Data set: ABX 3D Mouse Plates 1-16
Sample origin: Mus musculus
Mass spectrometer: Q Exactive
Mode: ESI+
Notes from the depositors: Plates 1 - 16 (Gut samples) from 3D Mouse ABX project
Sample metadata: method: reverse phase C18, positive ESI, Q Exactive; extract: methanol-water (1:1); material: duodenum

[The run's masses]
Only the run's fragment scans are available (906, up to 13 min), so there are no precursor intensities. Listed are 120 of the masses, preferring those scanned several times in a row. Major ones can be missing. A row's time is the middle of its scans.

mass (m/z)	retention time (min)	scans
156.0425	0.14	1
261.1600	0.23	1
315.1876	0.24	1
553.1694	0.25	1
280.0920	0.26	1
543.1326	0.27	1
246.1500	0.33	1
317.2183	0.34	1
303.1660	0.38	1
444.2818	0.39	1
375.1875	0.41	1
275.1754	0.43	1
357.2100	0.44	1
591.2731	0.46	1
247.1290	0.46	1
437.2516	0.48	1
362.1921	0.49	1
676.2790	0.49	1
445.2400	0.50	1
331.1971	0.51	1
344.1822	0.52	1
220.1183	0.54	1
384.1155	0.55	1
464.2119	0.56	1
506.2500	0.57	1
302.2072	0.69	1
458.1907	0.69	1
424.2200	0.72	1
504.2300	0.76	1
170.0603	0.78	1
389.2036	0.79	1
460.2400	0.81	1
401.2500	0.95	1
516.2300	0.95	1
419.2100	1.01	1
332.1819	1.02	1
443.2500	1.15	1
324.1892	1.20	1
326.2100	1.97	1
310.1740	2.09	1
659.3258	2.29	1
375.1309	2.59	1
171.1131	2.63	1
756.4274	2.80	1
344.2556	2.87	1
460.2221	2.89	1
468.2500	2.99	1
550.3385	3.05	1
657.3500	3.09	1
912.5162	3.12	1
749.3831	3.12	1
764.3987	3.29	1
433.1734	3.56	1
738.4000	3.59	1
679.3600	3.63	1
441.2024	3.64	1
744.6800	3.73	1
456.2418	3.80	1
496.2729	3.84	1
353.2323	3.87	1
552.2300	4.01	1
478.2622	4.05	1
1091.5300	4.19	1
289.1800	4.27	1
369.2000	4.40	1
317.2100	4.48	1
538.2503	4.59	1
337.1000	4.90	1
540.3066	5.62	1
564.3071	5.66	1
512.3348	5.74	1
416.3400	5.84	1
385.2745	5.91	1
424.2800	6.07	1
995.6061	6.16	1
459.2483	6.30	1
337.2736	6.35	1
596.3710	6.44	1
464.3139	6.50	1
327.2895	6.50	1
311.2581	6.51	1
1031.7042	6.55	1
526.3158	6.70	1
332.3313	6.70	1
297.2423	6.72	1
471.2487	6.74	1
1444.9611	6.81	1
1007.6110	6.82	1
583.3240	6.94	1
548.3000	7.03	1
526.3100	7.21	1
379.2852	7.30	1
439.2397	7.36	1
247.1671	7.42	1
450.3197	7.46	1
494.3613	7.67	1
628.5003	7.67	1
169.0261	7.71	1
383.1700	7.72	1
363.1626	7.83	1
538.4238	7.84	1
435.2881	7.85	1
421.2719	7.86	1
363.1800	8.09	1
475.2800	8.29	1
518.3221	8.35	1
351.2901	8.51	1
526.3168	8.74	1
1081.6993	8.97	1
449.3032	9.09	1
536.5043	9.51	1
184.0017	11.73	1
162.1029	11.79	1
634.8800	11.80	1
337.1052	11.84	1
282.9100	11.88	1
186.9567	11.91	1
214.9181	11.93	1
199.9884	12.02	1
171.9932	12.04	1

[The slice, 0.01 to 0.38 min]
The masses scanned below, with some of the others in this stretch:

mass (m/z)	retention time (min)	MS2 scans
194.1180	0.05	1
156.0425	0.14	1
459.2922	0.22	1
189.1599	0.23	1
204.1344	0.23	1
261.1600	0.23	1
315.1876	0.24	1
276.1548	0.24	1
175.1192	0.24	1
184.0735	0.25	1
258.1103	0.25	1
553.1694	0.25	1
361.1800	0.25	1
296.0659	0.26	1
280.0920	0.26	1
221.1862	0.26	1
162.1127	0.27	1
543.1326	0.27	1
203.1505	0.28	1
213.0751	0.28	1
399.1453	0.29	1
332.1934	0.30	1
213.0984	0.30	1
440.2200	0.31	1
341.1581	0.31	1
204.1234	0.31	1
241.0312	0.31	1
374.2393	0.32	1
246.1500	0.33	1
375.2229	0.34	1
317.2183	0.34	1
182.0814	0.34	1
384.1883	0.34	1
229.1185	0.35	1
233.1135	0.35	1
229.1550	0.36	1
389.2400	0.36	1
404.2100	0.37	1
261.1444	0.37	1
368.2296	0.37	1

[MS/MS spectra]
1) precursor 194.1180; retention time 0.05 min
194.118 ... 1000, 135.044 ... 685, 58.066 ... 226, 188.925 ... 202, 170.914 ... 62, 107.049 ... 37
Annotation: [M]+ of C11H16NO2; a weak lead is (4-carboxyphenyl)methyl-trimethylazanium, C[N+](C)(C)Cc1ccc(C(=O)O)cc1 or something close to it. Class: Benzene and substituted derivatives.
Ranked candidates for C11H16NO2 [M]+:
  39% (4-carboxyphenyl)methyl-trimethylazanium, C[N+](C)(C)Cc1ccc(C(=O)O)cc1
  3% (3-carboxyphenyl)methyl-trimethylazanium, C[N+](C)(C)Cc1cccc(C(=O)O)c1
  58% not listed
Peaks:
  58.066 C3H8N+
  107.049 C7H7O+ (C4H9NO lost)
  135.044 C8H7O2+ (C3H9N lost)
  194.118 C11H16NO2+ (precursor)

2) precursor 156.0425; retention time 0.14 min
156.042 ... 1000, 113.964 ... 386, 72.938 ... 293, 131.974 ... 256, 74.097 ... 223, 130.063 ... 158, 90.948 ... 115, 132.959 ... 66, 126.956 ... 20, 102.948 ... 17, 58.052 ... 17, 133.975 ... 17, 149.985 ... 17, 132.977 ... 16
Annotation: Reads as inorganic or metal-containing ion. A better scan would help confirm this.

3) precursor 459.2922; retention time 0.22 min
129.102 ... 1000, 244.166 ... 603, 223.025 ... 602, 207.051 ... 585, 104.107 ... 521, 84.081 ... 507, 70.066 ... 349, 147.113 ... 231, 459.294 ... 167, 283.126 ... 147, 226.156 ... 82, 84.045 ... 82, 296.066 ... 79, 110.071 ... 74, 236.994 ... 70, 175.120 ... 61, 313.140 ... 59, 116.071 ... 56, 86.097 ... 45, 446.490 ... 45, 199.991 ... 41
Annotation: Ion formula probably C20H39N6O6+. Another ion of the same compound would help confirm this.
Peaks:
  70.066 C4H8N+
  84.045 C4H6NO+
  84.081 C5H10N+
  86.097 C5H12N+
  104.107 C5H14NO+
  110.071 C5H8N3+
  116.071 C5H10NO2+
  129.102 C6H13N2O+
  147.113 C6H15N2O2+
  175.120 C6H15N4O2+
  207.051 C8H7N4O3+
  244.166 C11H22N3O3+
  313.140 C14H21N2O6+
  459.294 C20H39N6O6+ (precursor)

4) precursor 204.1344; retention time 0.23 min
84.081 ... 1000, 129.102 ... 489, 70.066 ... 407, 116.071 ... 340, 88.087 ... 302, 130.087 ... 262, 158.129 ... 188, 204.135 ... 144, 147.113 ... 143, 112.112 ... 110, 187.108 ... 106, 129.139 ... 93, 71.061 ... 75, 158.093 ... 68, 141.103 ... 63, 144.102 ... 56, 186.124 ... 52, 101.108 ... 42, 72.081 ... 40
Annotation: [M+H]+ of C8H17N3O3; probably GK dipeptide, NCCCCC(NC(=O)CN)C(=O)O or a near isomer. Class: Carboxylic acids and derivatives.
Peaks:
  70.066 C4H8N+
  71.061 C3H7N2+
  72.081 C4H10N+
  84.081 C5H10N+
  88.087 C3H10N3+
  101.108 C5H13N2+
  112.112 C7H14N+ (CH4N2O3 lost)
  116.071 C5H10NO2+ (C3H8N2O lost)
  129.102 C6H13N2O+ (C2H5NO2 lost)
  129.139 C7H17N2+ (CHNO3 lost)
  130.087 C6H12NO2+ (C2H6N2O lost)
  141.103 C7H13N2O+ (CH5NO2 lost)
  144.102 C7H14NO2+ (CH4N2O lost)
  147.113 C6H15N2O2+ (C2H3NO lost)
  158.093 C6H12N3O2+ (C2H6O lost)
  158.129 C7H16N3O+ (CH2O2 lost)
  186.124 C8H16N3O2+ (H2O lost)
  187.108 C8H15N2O3+ (NH3 lost)
  204.135 C8H18N3O3+ (precursor)

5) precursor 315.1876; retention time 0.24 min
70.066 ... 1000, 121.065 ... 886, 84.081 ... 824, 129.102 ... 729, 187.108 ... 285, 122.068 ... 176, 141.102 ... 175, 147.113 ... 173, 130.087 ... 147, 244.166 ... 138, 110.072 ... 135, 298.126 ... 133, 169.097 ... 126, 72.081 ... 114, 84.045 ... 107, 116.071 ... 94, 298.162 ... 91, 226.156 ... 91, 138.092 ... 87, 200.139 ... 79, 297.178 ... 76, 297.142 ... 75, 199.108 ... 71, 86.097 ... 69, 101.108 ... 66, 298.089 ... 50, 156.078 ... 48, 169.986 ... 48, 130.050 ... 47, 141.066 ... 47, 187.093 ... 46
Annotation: Tentative formulas, best first: C19H24FN2O+, score 0.85. The first would be C19H23FN2O as [M+H]+. Assuming C19H24FN2O+: assigned product ions: 298.162 C19H21FNO+, 187.093 C13H12F+, 141.102 C7H13N2O+, 138.092 C8H12NO+, 129.102 C6H13N2O+, 121.065 C8H9O+, 101.108 C5H13N2+, 86.097 C5H12N+, 84.081 C5H10N+, 84.045 C4H6NO+, 72.081 C4H10N+, 70.066 C4H8N+.

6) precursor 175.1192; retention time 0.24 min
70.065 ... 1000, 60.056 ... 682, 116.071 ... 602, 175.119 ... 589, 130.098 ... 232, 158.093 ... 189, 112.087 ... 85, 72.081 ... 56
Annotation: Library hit: Arginine; C6H14N4O2; [M+H]+; N=C(N)NCCCC(N)C(=O)O. (Organic acids and derivatives > Carboxylic acids and derivatives).
Peaks:
  70.065 C4H8N+
  72.081 C4H10N+
  112.087 C5H10N3+ (CH5NO2 lost)
  116.071 C5H10NO2+ (*CCCC(N)C(=O)O)
  130.098 C5H12N3O+ (CH3NO lost)
  158.093 C6H12N3O2+ (NH3 lost)
  175.119 C6H15N4O2+ (precursor)

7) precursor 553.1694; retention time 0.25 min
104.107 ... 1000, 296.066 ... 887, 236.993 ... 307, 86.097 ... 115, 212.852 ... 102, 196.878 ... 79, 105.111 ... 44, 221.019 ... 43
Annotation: Low-mass fragments fit 104.107 C5H14NO+, 86.097 C5H12N+. Commonly read as 104.107 (choline), though other structures fit.

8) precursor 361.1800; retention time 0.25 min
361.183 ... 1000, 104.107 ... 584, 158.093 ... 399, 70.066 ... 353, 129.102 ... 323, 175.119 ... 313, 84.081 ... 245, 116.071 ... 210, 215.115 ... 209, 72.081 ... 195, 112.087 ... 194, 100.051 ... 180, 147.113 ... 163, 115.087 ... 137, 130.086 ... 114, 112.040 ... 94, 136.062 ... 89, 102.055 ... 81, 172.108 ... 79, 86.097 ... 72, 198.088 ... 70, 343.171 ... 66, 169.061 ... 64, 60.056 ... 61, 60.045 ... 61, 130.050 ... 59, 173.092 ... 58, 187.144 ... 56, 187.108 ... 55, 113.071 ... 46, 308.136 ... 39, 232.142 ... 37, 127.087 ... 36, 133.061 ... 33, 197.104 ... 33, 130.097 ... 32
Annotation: Low-mass fragments fit 173.092 C7H13N2O3+, 172.108 C7H14N3O2+, 169.061 C7H9N2O3+, 158.093 C6H12N3O2+, 147.113 C6H15N2O2+, 136.062 C5H6N5+, 130.097 C5H12N3O+, 130.050 C5H8NO3+, 129.102 C6H13N2O+, 127.087 C6H11N2O+, 116.071 C5H10NO2+, 115.087 C5H11N2O+, 113.071 C5H9N2O+, 112.087 C5H10N3+, 112.040 C5H6NO2+, 104.107 C5H14NO+, 102.055 C4H8NO2+, 100.051 C3H6N3O+, 86.097 C5H12N+, 84.081 C5H10N+, 72.081 C4H10N+, 70.066 C4H8N+, 60.045 C2H6NO+. Commonly read as 136.062 (protonated adenine), 104.107 (choline), 84.081 (lysine or pipecolate immonium), though other structures fit.

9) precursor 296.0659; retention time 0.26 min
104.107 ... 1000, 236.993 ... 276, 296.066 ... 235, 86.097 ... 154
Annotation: Likely Glycero-3-phosphocholine, C[N+](C)(C)CCOP(=O)([O-])OCC(O)CO (C8H20NO6P, [M+K]+). Class: Glycerophospholipids.
Ranked candidates for C8H20NO6P [M+K]+:
  87% Glycero-3-phosphocholine, C[N+](C)(C)CCOP(=O)([O-])OCC(O)CO
  13% not listed
Peaks:
  86.097 C5H12N+
  104.107 C5H14NO+ choline
  236.993 C5H11KO6P+ (*CCOP(=O)([O-])OCC(O)CO)
  296.066 C8H20KNO6P+ (precursor)

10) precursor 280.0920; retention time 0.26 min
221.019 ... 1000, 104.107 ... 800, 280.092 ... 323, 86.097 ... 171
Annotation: Comes out with scan 9, and together they fit one molecule, C8H20NO6P, as [M+K]+ there and [M+Na]+ here. [M+Na]+ of C8H20NO6P: Glycero-3-phosphocholine, C[N+](C)(C)CCOP(=O)([O-])OCC(O)CO. Class: Glycerophospholipids.
Ranked candidates for C8H20NO6P [M+Na]+:
  98% Glycero-3-phosphocholine, C[N+](C)(C)CCOP(=O)([O-])OCC(O)CO
  2% not listed
Peaks:
  86.097 C5H12N+
  104.107 C5H14NO+ choline
  221.019 C5H11NaO6P+ (*CCOP(=O)([O-])OCC(O)CO)
  280.092 C8H20NNaO6P+ (precursor)

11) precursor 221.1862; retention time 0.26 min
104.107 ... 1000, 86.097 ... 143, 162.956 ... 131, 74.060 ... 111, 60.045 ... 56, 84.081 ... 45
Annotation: Tentative formulas, best first: C10H25N2O3+, score 0.77. Assuming C10H25N2O3+: assigned product ions: 104.107 C5H14NO+, 86.097 C5H12N+, 84.081 C5H10N+, 74.060 C3H8NO+, 60.045 C2H6NO+.

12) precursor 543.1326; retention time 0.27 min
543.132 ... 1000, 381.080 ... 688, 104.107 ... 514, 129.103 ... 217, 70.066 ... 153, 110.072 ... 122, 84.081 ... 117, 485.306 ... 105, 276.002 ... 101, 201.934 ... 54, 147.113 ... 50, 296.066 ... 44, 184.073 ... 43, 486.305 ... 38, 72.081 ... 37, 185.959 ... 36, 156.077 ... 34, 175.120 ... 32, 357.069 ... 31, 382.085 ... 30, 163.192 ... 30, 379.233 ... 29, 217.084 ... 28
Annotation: Losses from the precursor: C6H10O5 to 381.080. Low-mass fragments fit 147.113 C6H15N2O2+, 129.103 C6H13N2O+, 110.072 C5H8N3+, 104.107 C5H14NO+, 84.081 C5H10N+, 72.081 C4H10N+, 70.066 C4H8N+. Commonly read as 110.072 (histidine immonium), 104.107 (choline), 84.081 (lysine or pipecolate immonium), though other structures fit. Tentative formulas, best first: C17H28N4O14P+, score 0.09.

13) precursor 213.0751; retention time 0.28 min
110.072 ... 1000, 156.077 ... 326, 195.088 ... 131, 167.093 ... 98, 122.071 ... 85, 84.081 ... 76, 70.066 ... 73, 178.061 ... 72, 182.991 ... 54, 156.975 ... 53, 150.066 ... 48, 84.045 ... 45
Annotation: Elutes with scan 6, and together they fit one molecule, C6H14N4O2, as [M+H]+ there and [M+K]+ here. [M+K]+ of C6H14N4O2; a weak lead is Arginine, NC(N)=NCCCC(N)C(=O)O or something close to it. Class: Carboxylic acids and derivatives.
Ranked candidates for C6H14N4O2 [M+K]+:
  34% Arginine, NC(N)=NCCCC(N)C(=O)O
  66% not listed
Peaks:
  70.066 C4H8N+
  84.045 C4H6NO+
  84.081 C5H10N+
  110.072 C5H8N3+
  122.071 C6H8N3+
  156.077 C6H10N3O2+

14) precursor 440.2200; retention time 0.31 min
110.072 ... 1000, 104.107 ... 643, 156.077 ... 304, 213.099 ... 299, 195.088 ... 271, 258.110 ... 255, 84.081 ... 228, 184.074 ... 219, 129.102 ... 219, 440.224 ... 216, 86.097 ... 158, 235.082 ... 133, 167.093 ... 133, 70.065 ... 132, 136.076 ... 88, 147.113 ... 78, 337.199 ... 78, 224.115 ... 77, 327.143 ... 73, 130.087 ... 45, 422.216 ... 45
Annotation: Low-mass fragments fit 167.093 C7H11N4O+, 156.077 C6H10N3O2+, 147.113 C6H15N2O2+, 136.076 C8H10NO+, 129.102 C6H13N2O+, 110.072 C5H8N3+, 104.107 C5H14NO+, 86.097 C5H12N+, 84.081 C5H10N+, 70.065 C4H8N+. Commonly read as 110.072 (histidine immonium), 104.107 (choline), 84.081 (lysine or pipecolate immonium), though other structures fit.

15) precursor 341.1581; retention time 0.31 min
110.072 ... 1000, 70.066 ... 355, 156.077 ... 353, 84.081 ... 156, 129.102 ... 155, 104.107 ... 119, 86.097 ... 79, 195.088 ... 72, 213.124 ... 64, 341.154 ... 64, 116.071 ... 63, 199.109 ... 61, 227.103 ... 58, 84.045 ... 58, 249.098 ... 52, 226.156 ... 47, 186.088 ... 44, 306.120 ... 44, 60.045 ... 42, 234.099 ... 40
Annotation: Low-mass fragments fit 156.077 C6H10N3O2+, 129.102 C6H13N2O+, 116.071 C5H10NO2+, 110.072 C5H8N3+, 104.107 C5H14NO+, 86.097 C5H12N+, 84.081 C5H10N+, 84.045 C4H6NO+, 70.066 C4H8N+. Commonly read as 110.072 (histidine immonium), 84.081 (lysine or pipecolate immonium), 70.066 (proline immonium), though other structures fit.

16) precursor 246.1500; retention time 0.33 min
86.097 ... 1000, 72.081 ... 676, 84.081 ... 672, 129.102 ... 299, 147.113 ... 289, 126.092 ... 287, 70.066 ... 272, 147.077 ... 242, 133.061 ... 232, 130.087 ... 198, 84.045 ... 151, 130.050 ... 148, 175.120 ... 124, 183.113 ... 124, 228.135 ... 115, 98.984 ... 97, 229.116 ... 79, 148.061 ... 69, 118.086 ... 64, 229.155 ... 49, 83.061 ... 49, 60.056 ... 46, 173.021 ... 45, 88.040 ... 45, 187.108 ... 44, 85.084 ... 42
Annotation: Low-mass fragments fit 126.092 C7H12NO+, 86.097 C5H12N+, 84.081 C5H10N+, 84.045 C4H6NO+, 72.081 C4H10N+, 70.066 C4H8N+. Commonly read as 86.097 (leucine or isoleucine immonium), 84.081 (lysine or pipecolate immonium), 84.045 (glutamate or glutamine fragment), though other structures fit. Tentative formulas, best first: C15H20NO2+, score 0.22.

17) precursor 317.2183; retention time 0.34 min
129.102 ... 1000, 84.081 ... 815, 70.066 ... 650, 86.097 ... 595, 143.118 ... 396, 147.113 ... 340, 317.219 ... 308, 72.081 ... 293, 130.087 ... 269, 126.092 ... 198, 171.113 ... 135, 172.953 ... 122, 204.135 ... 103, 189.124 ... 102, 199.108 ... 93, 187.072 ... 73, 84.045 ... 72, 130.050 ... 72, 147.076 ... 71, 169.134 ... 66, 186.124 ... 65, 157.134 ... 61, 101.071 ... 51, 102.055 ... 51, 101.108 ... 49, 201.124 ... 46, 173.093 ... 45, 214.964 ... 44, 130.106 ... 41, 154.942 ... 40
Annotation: C14H29N4O4+; most likely C14H28N4O4 as [M+H]+. No structure assigned. Class: Polypeptides.
Ranked candidates for C14H28N4O4 [M+H]+:
  9% leucylglycyllysine, CC(C)CC(N)C(=O)NCC(=O)NC(CCCCN)C(=O)O
  7% isoleucylglycyllysine, CCC(C)C(N)C(=O)NCC(=O)NC(CCCCN)C(=O)O
  4% glycylisoleucyllysine, CCC(C)C(NC(=O)CN)C(=O)NC(CCCCN)C(=O)O
  80% not listed
Peaks:
  70.066 C4H8N+
  72.081 C4H10N+
  84.045 C4H6NO+
  84.081 C5H10N+
  86.097 C5H12N+
  101.071 C4H9N2O+
  101.108 C5H13N2+
  102.055 C4H8NO2+
  126.092 C7H12NO+
  129.102 C6H13N2O+
  130.050 C5H8NO3+
  130.087 C6H12NO2+
  143.118 C7H15N2O+
  147.076 C5H11N2O3+
  147.113 C6H15N2O2+
  157.134 C8H17N2O+
  169.134 C9H17N2O+
  171.113 C8H15N2O2+
  173.093 C7H13N2O3+
  186.124 C8H16N3O2+
  187.072 C7H11N2O4+
  189.124 C8H17N2O3+
  199.108 C9H15N2O3+
  201.124 C9H17N2O3+
  204.135 C8H18N3O3+
  317.219 C14H29N4O4+ (precursor)

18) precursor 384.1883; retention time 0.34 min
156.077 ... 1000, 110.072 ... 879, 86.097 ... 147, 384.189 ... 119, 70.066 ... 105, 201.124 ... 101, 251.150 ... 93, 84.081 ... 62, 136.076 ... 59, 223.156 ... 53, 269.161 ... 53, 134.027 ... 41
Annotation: [M+H]+ of C16H25N5O6; a weak lead is CC(C)CC(NC(=O)C(Cc1cnc[nH]1)NC(=O)C(N)CC(=O)O)C(=O)O or something close to it. Class: Polypeptides.
Peaks:
  70.066 C4H8N+
  84.081 C5H10N+
  86.097 C5H12N+
  110.072 C5H8N3+
  136.076 C8H10NO+
  156.077 C6H10N3O2+
  201.124 C9H17N2O3+
  223.156 C11H19N4O+
  269.161 C12H21N4O3+
  384.189 C16H26N5O6+ (precursor)

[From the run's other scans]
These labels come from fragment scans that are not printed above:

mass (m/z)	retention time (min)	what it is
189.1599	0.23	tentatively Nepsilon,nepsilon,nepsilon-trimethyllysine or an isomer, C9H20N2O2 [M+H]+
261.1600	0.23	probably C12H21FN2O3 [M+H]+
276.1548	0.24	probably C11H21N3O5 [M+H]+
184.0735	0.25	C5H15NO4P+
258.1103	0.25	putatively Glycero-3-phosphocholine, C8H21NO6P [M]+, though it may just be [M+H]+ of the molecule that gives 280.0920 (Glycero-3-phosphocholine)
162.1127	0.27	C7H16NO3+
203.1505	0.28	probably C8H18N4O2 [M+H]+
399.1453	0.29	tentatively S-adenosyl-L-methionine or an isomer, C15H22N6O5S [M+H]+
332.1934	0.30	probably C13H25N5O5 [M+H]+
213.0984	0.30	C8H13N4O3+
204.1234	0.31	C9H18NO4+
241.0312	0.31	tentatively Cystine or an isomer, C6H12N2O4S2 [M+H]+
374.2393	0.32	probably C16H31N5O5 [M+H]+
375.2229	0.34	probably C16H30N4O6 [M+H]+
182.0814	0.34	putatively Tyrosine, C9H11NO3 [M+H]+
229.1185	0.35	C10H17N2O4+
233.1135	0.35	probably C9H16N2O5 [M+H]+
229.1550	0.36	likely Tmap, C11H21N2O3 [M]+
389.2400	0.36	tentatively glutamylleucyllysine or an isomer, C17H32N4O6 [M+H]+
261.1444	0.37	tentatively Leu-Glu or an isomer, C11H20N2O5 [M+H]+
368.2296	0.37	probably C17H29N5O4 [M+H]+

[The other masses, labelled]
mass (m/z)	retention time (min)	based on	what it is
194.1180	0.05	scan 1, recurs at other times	tentatively (4-carboxyphenyl)methyl-trimethylazanium or an isomer, C11H16NO2 [M]+, usually a lab contaminant (perhaps background, or a peak's tail)
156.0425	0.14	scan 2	probably an inorganic or metal-containing ion
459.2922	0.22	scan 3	tentatively C20H39N6O6+
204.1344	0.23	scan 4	likely GK dipeptide or an isomer, C8H17N3O3 [M+H]+
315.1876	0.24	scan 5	no label
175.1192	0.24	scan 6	putatively Arginine, C6H14N4O2 [M+H]+
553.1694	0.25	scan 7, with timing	probably [2M+K]+ of the molecule that gives 280.0920 (Glycero-3-phosphocholine)
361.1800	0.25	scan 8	no label
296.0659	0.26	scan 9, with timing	probably [M+K]+ of the molecule that gives 280.0920 (Glycero-3-phosphocholine)
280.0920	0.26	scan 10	Glycero-3-phosphocholine, C8H20NO6P [M+Na]+
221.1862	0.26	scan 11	no label
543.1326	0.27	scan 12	no label
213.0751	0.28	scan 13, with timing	probably [M+K]+ of the molecule that gives 175.1192 (putatively Arginine)
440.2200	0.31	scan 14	no label
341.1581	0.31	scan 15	no label
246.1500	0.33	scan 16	no label
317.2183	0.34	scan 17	probably C14H28N4O4 [M+H]+
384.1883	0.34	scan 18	tentatively CC(C)CC(NC(=O)C(Cc1cnc[nH]1)NC(=O)C(N)CC(=O)O)C(=O)O or an isomer, C16H25N5O6 [M+H]+
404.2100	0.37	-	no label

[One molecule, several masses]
- At 0.24 min, 2 masses probably come from one molecule, putatively Arginine (C6H14N4O2): 175.1192 [M+H]+ and 213.0751 [M+K]+.
- At 0.26 min, 3 masses probably come from one molecule, Glycero-3-phosphocholine (C8H20NO6P): 280.0920 [M+Na]+, 296.0659 [M+K]+ and 553.1694 [2M+K]+.